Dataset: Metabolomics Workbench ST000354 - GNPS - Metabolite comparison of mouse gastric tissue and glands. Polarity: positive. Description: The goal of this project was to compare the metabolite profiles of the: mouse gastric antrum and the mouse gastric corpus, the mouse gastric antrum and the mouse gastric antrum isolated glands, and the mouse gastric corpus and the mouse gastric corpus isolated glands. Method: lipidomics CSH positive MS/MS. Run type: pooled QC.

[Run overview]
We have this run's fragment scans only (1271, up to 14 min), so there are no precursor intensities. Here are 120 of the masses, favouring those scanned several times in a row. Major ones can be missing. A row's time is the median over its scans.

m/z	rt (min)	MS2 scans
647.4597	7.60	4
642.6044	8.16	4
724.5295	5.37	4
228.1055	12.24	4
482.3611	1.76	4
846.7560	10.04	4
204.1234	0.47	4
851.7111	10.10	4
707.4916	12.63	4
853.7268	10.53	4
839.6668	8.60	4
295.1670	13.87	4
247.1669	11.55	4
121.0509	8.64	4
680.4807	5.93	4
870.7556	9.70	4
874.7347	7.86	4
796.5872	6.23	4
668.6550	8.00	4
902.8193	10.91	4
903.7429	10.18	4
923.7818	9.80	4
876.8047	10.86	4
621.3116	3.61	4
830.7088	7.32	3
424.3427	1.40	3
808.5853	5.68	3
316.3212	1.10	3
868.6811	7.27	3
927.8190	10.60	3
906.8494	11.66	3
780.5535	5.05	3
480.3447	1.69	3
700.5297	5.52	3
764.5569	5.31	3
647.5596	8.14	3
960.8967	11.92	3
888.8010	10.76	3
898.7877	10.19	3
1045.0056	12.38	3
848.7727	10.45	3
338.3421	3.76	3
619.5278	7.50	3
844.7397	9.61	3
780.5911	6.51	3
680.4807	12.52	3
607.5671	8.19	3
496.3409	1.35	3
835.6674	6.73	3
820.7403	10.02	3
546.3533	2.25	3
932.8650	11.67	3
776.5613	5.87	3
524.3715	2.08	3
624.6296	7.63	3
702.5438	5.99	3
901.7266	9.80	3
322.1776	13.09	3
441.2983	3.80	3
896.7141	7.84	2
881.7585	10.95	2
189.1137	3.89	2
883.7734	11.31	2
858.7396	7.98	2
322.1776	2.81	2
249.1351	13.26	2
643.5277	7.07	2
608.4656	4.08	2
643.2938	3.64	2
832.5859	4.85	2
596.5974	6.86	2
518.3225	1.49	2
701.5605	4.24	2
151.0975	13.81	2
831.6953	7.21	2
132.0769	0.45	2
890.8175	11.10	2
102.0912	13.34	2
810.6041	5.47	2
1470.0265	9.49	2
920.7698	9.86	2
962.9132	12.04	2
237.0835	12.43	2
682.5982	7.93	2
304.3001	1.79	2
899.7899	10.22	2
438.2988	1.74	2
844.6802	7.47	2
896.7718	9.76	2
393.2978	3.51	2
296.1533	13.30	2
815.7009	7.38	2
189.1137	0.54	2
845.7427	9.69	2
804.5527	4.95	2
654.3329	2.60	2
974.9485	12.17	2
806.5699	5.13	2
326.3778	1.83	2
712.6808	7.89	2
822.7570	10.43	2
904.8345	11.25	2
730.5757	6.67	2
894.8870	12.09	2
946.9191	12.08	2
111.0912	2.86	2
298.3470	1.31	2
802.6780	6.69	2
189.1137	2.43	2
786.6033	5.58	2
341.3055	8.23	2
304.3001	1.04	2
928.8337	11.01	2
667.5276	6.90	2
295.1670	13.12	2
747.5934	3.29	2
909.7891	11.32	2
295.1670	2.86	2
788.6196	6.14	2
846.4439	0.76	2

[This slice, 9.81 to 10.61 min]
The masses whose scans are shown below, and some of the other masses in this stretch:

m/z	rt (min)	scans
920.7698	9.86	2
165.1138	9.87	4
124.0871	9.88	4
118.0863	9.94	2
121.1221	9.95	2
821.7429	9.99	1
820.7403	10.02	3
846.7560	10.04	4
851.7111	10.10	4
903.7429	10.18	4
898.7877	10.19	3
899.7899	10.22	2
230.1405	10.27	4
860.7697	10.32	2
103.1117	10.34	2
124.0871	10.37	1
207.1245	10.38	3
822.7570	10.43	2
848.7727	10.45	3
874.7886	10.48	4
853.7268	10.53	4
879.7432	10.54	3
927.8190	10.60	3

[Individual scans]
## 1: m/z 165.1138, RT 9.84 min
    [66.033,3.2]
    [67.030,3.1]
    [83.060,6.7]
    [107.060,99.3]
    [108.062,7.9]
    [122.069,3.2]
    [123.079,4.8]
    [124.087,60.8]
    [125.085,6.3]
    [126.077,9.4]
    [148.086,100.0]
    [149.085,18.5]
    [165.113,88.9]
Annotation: Composition C8H13N4+; not identified further. (p = 1.00).
Fragment ions:
  83.060 C4H7N2+ loss of C4H6N2
  107.060 C6H7N2+ loss of C2H6N2
  124.087 C6H10N3+ loss of C2H3N
  148.086 C8H10N3+ loss of NH3
  165.113 C8H13N4+ (precursor)

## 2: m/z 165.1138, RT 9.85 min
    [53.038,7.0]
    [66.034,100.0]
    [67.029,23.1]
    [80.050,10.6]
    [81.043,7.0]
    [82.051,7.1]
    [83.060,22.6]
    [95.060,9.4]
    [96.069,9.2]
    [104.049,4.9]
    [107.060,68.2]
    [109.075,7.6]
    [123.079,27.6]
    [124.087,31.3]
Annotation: Composition C8H13N4+; not identified further. (p = 1.00).
Fragment ions:
  53.038 C4H5+
  66.034 C4H4N+ loss of C4H9N3
  67.029 C3H3N2+ loss of C5H10N2
  80.050 C5H6N+ loss of C3H7N3
  83.060 C4H7N2+ loss of C4H6N2
  95.060 C5H7N2+ loss of C3H6N2
  104.049 C7H6N+ loss of CH7N3
  107.060 C6H7N2+ loss of C2H6N2
  109.075 C6H9N2+ loss of C2H4N2
  123.079 C6H9N3+•
  124.087 C6H10N3+ loss of C2H3N

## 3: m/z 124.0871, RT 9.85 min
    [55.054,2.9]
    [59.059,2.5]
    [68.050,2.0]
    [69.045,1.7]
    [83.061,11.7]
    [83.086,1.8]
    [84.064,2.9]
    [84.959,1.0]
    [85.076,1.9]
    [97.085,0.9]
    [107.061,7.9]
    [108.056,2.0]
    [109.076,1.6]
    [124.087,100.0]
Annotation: Composition C6H10N3+; not identified further. (p = 0.99).
Fragment ions:
  55.054 C4H7+ loss of C2H3N3
  59.059 C2H7N2+ loss of C4H3N
  68.050 C4H6N+ loss of C2H4N2
  69.045 C3H5N2+ loss of C3H5N
  83.061 C4H7N2+ loss of C2H3N
  85.076 C4H9N2+ loss of C2HN
  107.061 C6H7N2+ loss of NH3
  124.087 C6H10N3+ (precursor)

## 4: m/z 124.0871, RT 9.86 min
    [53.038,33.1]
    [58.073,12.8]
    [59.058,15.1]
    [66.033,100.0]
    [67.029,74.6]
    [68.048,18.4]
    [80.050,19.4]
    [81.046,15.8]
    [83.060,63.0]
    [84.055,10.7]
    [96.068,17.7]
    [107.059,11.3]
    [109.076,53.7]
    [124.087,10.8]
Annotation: Composition C6H10N3+; not identified further. (p = 1.00). Likely class: Diazines.
Fragment ions:
  53.038 C4H5+ loss of C2H5N3
  66.033 C4H4N+ loss of C2H6N2
  67.029 C3H3N2+ loss of C3H7N
  68.048 C4H6N+ loss of C2H4N2
  80.050 C5H6N+ loss of CH4N2
  83.060 C4H7N2+ loss of C2H3N
  84.055 C3H6N3+ loss of C3H4
  107.059 C6H7N2+ loss of NH3
  124.087 C6H10N3+ (precursor)

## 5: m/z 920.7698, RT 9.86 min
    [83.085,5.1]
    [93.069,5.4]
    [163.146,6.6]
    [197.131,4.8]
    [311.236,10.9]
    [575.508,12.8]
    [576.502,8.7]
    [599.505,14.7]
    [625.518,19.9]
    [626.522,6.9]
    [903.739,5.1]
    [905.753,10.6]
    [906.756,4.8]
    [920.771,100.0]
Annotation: Composition C59H102NO6+; not identified further.

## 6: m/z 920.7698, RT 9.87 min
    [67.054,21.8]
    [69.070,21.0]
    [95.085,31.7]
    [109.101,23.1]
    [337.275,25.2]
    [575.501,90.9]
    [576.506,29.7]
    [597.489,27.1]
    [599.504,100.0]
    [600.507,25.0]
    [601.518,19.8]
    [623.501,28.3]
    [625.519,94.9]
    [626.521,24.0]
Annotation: Composition C59H102NO6+; not identified further. (p = 0.91). Likely class: Glycerolipids.
Fragment ions:
  67.054 C5H7+
  69.070 C5H9+
  95.085 C7H11+
  109.101 C8H13+
  337.275 C24H35N+•
  575.501 C37H67O4+
  601.518 C39H69O4+
  623.501 C41H67O4+
  625.519 C41H69O4+

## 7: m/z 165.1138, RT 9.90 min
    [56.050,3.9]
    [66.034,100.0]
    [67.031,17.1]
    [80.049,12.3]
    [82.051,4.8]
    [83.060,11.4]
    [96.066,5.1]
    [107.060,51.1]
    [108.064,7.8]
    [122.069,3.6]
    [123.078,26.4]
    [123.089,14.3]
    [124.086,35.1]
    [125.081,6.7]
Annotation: Composition C8H13N4+; not identified further. (p = 1.00).
Fragment ions:
  66.034 C4H4N+ loss of C4H9N3
  80.049 C5H6N+ loss of C3H7N3
  83.060 C4H7N2+ loss of C4H6N2
  107.060 C6H7N2+ loss of C2H6N2
  123.078 C6H9N3+•
  124.086 C6H10N3+ loss of C2H3N

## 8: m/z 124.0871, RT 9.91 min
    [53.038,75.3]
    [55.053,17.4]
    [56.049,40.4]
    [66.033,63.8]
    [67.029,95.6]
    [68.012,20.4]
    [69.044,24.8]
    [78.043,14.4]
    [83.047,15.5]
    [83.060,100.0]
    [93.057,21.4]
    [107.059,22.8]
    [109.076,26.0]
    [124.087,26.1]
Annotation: Composition C6H10N3+; not identified further. (p = 1.00).
Fragment ions:
  53.038 C4H5+ loss of C2H5N3
  56.049 C3H6N+ loss of C3H4N2
  66.033 C4H4N+ loss of C2H6N2
  67.029 C3H3N2+ loss of C3H7N
  69.044 C3H5N2+ loss of C3H5N
  83.060 C4H7N2+ loss of C2H3N
  107.059 C6H7N2+ loss of NH3
  124.087 C6H10N3+ (precursor)

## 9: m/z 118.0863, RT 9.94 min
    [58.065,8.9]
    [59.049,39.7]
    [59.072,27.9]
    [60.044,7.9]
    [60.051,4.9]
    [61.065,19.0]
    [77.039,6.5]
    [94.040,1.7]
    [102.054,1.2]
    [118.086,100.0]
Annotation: Composition C5H12NO2+; not identified further. (p = 1.00).
Structure candidates for C5H12NO2 [M]+, most likely first:
  methoxycarbonyl(trimethyl)azanium, COC(=O)[N+](C)(C)C (0.26)
  C[N+](C)(C)COC=O (in silico) (0.04)
  other (0.70)
Fragment ions:
  58.065 C3H8N+ loss of C2H4O2
  59.049 C3H7O+ loss of C2H5NO
  60.044 C2H6NO+ loss of C3H6O
  61.065 C3H9O+ loss of C2H3NO
  118.086 C5H12NO2+ (precursor)

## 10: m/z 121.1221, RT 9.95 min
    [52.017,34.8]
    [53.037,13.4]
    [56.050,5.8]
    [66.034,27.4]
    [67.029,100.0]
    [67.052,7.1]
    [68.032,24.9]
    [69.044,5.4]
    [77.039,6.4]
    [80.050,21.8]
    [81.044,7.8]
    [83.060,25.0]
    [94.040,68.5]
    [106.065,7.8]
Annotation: No confident match or formula.

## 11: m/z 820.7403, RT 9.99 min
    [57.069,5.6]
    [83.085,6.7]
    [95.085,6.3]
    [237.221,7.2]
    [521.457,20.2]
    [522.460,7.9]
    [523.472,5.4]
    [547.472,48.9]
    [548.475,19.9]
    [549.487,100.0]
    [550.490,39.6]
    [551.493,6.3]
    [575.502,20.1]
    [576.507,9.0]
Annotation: [M+NH4]+ of TG 48:2, C51H94O6 (rule-based lipid annotation). Sum composition; the individual chains are not resolved.
Fragment ions:
  57.069 C4H9+
  83.085 C6H11+
  95.085 C7H11+
  237.221 C16H29O+
  521.457 C33H61O4+
  523.472 C33H63O4+
  547.472 C35H63O4+
  549.487 C35H65O4+
  575.502 C37H67O4+

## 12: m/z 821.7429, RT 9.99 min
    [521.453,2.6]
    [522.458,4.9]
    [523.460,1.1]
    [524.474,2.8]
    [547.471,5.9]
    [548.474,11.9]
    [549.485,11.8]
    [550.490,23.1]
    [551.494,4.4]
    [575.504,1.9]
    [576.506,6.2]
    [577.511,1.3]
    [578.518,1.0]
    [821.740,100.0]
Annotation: Composition C51H98NO6+; not identified further. What was isolated is the M+1 isotope of that ion.

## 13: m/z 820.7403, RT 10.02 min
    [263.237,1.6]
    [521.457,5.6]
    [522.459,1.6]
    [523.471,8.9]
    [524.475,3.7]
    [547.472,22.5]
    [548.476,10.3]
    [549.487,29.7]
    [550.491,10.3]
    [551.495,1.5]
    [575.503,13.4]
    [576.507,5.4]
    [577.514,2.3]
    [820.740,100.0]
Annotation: Level 3: TG 48:2 | C51H94O6 | [M+NH4]+.
Fragment ions:
  263.237 C18H31O+
  521.457 C33H61O4+
  523.471 C33H63O4+
  547.472 C35H63O4+
  549.487 C35H65O4+
  575.503 C37H67O4+
  820.740 C51H98NO6+ (precursor)

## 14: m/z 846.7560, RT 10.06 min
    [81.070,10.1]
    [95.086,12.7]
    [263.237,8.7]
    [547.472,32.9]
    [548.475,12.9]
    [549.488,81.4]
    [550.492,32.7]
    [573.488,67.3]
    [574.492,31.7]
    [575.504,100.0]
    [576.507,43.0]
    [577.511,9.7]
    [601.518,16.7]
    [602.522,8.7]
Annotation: triacylglycerol; TG 50:3; C53H96O6; [M+NH4]+.
Fragment ions:
  81.070 C6H9+
  95.086 C7H11+
  263.237 C18H31O+
  547.472 C35H63O4+
  549.488 C35H65O4+
  573.488 C37H65O4+
  575.504 C37H67O4+
  601.518 C39H69O4+

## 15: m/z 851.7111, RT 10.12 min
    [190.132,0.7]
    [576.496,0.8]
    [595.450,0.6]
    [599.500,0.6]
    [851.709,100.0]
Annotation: Elutes with scan 14, and the two masses fit one molecule, C53H96O6, as [M+NH4]+ there and [M+Na]+ here. The ion is then C53H96NaO6+.

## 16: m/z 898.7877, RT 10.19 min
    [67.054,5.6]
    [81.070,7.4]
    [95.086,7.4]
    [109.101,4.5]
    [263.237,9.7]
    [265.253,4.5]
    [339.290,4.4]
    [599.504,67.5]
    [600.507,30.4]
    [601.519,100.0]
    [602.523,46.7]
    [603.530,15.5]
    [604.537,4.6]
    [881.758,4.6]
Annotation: triacylglycerol; TG 54:5; C57H100O6; [M+NH4]+.
Fragment ions:
  67.054 C5H7+
  81.070 C6H9+
  95.086 C7H11+
  109.101 C8H13+
  263.237 C18H31O+
  265.253 C18H33O+
  339.290 C21H39O3+
  599.504 C39H67O4+
  601.519 C39H69O4+
  881.758 C57H101O6+ loss of NH3

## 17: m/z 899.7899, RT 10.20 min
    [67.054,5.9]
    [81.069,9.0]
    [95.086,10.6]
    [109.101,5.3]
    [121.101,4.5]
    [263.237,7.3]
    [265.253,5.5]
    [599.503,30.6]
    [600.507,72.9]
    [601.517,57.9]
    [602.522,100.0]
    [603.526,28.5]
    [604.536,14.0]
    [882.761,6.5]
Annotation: Composition C57H104NO6+; not identified further. What was isolated is the M+1 isotope of that ion.

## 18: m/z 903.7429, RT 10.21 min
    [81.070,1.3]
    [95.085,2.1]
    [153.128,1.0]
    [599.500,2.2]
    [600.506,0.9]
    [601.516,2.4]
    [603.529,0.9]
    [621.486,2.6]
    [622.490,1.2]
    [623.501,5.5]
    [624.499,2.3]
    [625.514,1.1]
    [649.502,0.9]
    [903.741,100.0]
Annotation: Elutes with scan 16, and together they fit one molecule, C57H100O6, as [M+NH4]+ there and [M+Na]+ here. That would make the ion C57H100NaO6+.
Fragment ions:
  81.070 C6H9+
  95.085 C7H11+
  153.128 C10H17O+
  625.514 C39H70NaO4+
  903.741 C57H100NaO6+ (precursor)

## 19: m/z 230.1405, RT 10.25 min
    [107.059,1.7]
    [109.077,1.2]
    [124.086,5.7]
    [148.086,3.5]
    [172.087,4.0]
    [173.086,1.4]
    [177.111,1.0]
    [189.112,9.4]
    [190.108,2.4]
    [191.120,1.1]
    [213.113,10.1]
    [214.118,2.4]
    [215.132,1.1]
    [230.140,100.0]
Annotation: Best ion formula, uncertain: C12H16N5+. (p = 0.64).
Fragment ions:
  107.059 C6H7N2+
  109.077 C6H9N2+
  124.086 C6H10N3+
  148.086 C8H10N3+ loss of C4H6N2
  172.087 C10H10N3+ loss of C2H6N2
  190.108 C9H12N5+ loss of C3H4
  213.113 C12H13N4+ loss of NH3
  230.140 C12H16N5+ (precursor)

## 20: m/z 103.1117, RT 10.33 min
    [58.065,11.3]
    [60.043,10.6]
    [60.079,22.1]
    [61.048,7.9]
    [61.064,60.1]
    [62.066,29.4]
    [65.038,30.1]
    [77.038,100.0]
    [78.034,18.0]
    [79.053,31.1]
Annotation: Best ion formula, uncertain: C6H15O+. This scan alone may not settle the call. Much of the strong signal is not assigned to this ion.

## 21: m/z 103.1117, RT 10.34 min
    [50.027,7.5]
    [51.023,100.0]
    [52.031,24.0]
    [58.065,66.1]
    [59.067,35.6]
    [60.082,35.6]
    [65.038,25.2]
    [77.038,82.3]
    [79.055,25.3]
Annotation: Best ion formula, uncertain: C6H15O+. This scan alone may not settle the call. Much of the strong signal is not assigned to this ion.

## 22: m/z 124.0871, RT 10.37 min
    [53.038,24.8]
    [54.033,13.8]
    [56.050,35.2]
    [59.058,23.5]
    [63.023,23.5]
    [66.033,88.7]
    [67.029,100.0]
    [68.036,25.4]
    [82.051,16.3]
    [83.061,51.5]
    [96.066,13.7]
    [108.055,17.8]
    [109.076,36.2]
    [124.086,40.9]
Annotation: Composition C6H10N3+; not identified further. (p = 1.00). Likely class: Diazines.
Fragment ions:
  53.038 C4H5+ loss of C2H5N3
  56.050 C3H6N+ loss of C3H4N2
  63.023 C5H3+ loss of CH7N3
  66.033 C4H4N+ loss of C2H6N2
  67.029 C3H3N2+ loss of C3H7N
  83.061 C4H7N2+ loss of C2H3N
  108.055 C5H6N3+ loss of CH4
  124.086 C6H10N3+ (precursor)

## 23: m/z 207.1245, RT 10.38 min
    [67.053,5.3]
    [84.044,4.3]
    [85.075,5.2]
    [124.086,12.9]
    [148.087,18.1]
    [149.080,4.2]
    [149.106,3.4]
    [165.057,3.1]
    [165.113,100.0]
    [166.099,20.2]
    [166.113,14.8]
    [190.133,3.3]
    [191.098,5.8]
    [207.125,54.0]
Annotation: Ion C10H15N4O+, likely [M+H]+ of C10H14N4O; structure open. This scan alone may not settle the call. (p = 0.80).
Fragment ions:
  67.053 C5H7+
  84.044 C4H6NO+
  85.075 C4H9N2+
  124.086 C6H10N3+ loss of C4H5NO
  148.087 C8H10N3+ loss of C2H5NO
  165.113 C8H13N4+ loss of C2H2O
  207.125 C10H15N4O+ (precursor)

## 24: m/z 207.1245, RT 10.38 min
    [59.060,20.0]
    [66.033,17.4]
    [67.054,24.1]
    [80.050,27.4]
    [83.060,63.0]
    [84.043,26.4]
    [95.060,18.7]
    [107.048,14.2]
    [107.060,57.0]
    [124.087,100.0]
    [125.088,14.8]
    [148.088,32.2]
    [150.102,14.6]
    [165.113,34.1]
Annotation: Best ion formula, uncertain: C10H15N4O+. (p = 0.58).
Fragment ions:
  59.060 C2H7N2+
  66.033 C4H4N+
  67.054 C5H7+
  80.050 C5H6N+
  83.060 C4H7N2+
  84.043 C4H6NO+
  95.060 C5H7N2+
  107.048 C5H5N3+•
  107.060 C6H7N2+
  124.087 C6H10N3+ loss of C4H5NO
  150.102 C8H12N3+ loss of C2H3NO
  165.113 C8H13N4+ loss of C2H2O

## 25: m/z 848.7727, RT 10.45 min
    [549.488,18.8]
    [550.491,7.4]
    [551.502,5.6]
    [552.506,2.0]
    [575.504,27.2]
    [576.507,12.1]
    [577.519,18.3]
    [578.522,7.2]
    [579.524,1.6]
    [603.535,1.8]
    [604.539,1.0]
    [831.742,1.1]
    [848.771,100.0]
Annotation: Level 3: TG 50:2 | C53H98O6 | [M+NH4]+.
Fragment ions:
  549.488 C35H65O4+
  551.502 C35H67O4+
  575.504 C37H67O4+
  577.519 C37H69O4+
  603.535 C39H71O4+
  848.771 C53H102NO6+ (precursor)

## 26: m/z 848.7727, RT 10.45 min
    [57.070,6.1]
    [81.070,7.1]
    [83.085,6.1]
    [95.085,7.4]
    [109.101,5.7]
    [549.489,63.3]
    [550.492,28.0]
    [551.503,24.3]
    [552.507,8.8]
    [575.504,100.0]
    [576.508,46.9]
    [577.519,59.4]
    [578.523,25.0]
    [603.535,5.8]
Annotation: Level 3: TG 50:2 | C53H98O6 | [M+NH4]+. Only the total of carbons and double bonds is known.
Fragment ions:
  57.070 C4H9+
  81.070 C6H9+
  83.085 C6H11+
  95.085 C7H11+
  109.101 C8H13+
  549.489 C35H65O4+
  551.503 C35H67O4+
  575.504 C37H67O4+
  577.519 C37H69O4+
  603.535 C39H71O4+

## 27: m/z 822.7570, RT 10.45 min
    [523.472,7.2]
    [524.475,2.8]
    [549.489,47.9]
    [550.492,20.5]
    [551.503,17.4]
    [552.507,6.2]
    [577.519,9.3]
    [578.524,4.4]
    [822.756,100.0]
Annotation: Lipid: TG 48:1 (C51H96O6, [M+NH4]+).
Fragment ions:
  523.472 C33H63O4+
  549.489 C35H65O4+
  551.503 C35H67O4+
  577.519 C37H69O4+
  822.756 C51H100NO6+ (precursor)

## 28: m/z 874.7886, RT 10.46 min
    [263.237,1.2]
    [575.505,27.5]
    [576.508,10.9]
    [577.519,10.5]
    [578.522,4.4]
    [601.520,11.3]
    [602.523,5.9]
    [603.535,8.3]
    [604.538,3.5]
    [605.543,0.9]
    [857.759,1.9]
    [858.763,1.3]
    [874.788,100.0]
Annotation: Lipid: TG 52:3 (C55H100O6, [M+NH4]+).
Fragment ions:
  263.237 C18H31O+
  577.519 C37H69O4+
  601.520 C39H69O4+
  603.535 C39H71O4+
  857.759 C55H101O6+ loss of NH3
  874.788 C55H104NO6+ (precursor)

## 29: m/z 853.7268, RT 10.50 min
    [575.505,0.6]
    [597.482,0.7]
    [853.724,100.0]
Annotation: Ion C53H98NaO6+, likely [M+Na]+ of C53H98O6; structure open. (p = 0.74). Likely class: Glycerolipids. This scan alone may not settle the call.
Fragment ions:
  597.482 C37H66NaO4+
  853.724 C53H98NaO6+ (precursor)

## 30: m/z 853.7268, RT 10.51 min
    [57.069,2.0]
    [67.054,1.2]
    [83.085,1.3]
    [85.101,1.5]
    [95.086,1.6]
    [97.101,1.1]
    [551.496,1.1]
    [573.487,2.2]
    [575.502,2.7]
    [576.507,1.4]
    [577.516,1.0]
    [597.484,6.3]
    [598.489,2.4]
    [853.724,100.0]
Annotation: Ion C53H98NaO6+, likely [M+Na]+ of C53H98O6; structure open. (p = 0.80). Likely class: Glycerolipids.
Fragment ions:
  57.069 C4H9+
  67.054 C5H7+
  83.085 C6H11+
  85.101 C6H13+
  95.086 C7H11+
  97.101 C7H13+
  573.487 C37H65O4+
  597.484 C37H66NaO4+
  853.724 C53H98NaO6+ (precursor)

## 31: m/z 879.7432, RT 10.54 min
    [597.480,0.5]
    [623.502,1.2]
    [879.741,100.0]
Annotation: Elutes with scan 28, and the two masses fit one molecule, C55H100O6, as [M+NH4]+ there and [M+Na]+ here. That would make the ion C55H100NaO6+.
Fragment ions:
  623.502 C39H68NaO4+
  879.741 C55H100NaO6+ (precursor)

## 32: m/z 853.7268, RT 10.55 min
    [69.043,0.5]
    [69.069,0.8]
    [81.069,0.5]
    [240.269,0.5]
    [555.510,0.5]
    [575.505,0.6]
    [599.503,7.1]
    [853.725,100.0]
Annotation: Best ion formula, uncertain: C53H98NaO6+.
Fragment ions:
  69.069 C5H9+
  81.069 C6H9+
  599.503 C39H67O4+
  853.725 C53H98NaO6+ (precursor)

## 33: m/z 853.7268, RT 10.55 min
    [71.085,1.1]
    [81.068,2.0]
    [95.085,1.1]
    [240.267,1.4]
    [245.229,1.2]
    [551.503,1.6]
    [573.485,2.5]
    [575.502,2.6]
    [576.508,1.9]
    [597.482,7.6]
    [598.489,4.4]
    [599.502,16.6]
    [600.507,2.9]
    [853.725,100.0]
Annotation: Best ion formula, uncertain: C53H98NaO6+.
Fragment ions:
  71.085 C5H11+
  95.085 C7H11+
  551.503 C35H67O4+
  597.482 C37H66NaO4+
  853.725 C53H98NaO6+ (precursor)

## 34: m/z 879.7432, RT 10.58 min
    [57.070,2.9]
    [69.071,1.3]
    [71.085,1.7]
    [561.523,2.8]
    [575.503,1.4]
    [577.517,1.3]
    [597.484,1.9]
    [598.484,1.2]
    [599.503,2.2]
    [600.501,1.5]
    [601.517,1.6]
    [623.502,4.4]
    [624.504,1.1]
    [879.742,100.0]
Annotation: Comes out with scan 28, and together they fit one molecule, C55H100O6, as [M+NH4]+ there and [M+Na]+ here. From this scan alone: Ion C57H99O6+, likely [M+H]+ of C57H98O6; structure open. (p = 0.89). Likely class: Glycerolipids.
Fragment ions:
  57.070 C4H9+
  71.085 C5H11+
  561.523 C37H69O3+
  575.503 C37H67O4+
  577.517 C37H69O4+
  597.484 C39H65O4+
  599.503 C39H67O4+
  601.517 C39H69O4+
  623.502 C41H67O4+
  879.742 C57H99O6+ (precursor)

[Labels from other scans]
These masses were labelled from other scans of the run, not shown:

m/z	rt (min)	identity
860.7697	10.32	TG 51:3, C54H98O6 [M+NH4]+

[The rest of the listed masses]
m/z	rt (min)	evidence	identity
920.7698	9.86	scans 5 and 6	probably C59H102NO6+
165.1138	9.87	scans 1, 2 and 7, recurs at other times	C8H13N4+ (perhaps background, or a peak's tail)
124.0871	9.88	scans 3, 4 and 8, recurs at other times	C6H10N3+ (perhaps background, or a peak's tail)
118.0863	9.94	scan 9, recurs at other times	C5H12NO2+ (perhaps background, or a peak's tail)
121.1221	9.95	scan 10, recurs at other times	not assigned (perhaps background, or a peak's tail)
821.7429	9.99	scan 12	perhaps an isotope peak of C51H98NO6+
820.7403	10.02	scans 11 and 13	TG 48:2, C51H94O6 [M+NH4]+
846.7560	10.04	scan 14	TG 50:3, C53H96O6 [M+NH4]+
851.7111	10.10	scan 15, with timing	probably [M+Na]+ of the molecule that gives 846.7560 (TG 50:3)
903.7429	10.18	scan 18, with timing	probably [M+Na]+ of the molecule that gives 898.7877 (TG 54:5)
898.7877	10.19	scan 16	TG 54:5, C57H100O6 [M+NH4]+
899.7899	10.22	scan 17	perhaps an isotope peak of C57H104NO6+
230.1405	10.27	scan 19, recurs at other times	tentatively C12H16N5+ (perhaps background, or a peak's tail)
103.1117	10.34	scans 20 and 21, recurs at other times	tentatively C6H15O+ (the spectrum may be mixed) (perhaps background, or a peak's tail)
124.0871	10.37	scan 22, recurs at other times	C6H10N3+ (perhaps background, or a peak's tail)
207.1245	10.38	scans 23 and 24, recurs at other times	probably C10H14N4O [M+H]+ (perhaps background, or a peak's tail)
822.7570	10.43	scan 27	TG 48:1, C51H96O6 [M+NH4]+
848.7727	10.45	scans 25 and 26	TG 50:2, C53H98O6 [M+NH4]+
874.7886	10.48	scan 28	TG 52:3, C55H100O6 [M+NH4]+
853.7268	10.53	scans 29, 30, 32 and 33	probably C53H98O6 [M+Na]+
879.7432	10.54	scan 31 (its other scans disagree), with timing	probably [M+Na]+ of the molecule that gives 874.7886 (TG 52:3)
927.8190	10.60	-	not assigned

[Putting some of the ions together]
- At 10.04 min, 2 masses probably come from one molecule, TG 50:3 (C53H96O6): 846.7560 [M+NH4]+ and 851.7111 [M+Na]+.
- At 10.19 min, 2 masses probably come from one molecule, TG 54:5 (C57H100O6): 898.7877 [M+NH4]+ and 903.7429 [M+Na]+.
- At 10.48 min, 2 masses probably come from one molecule, TG 52:3 (C55H100O6): 874.7886 [M+NH4]+ and 879.7432 [M+Na]+.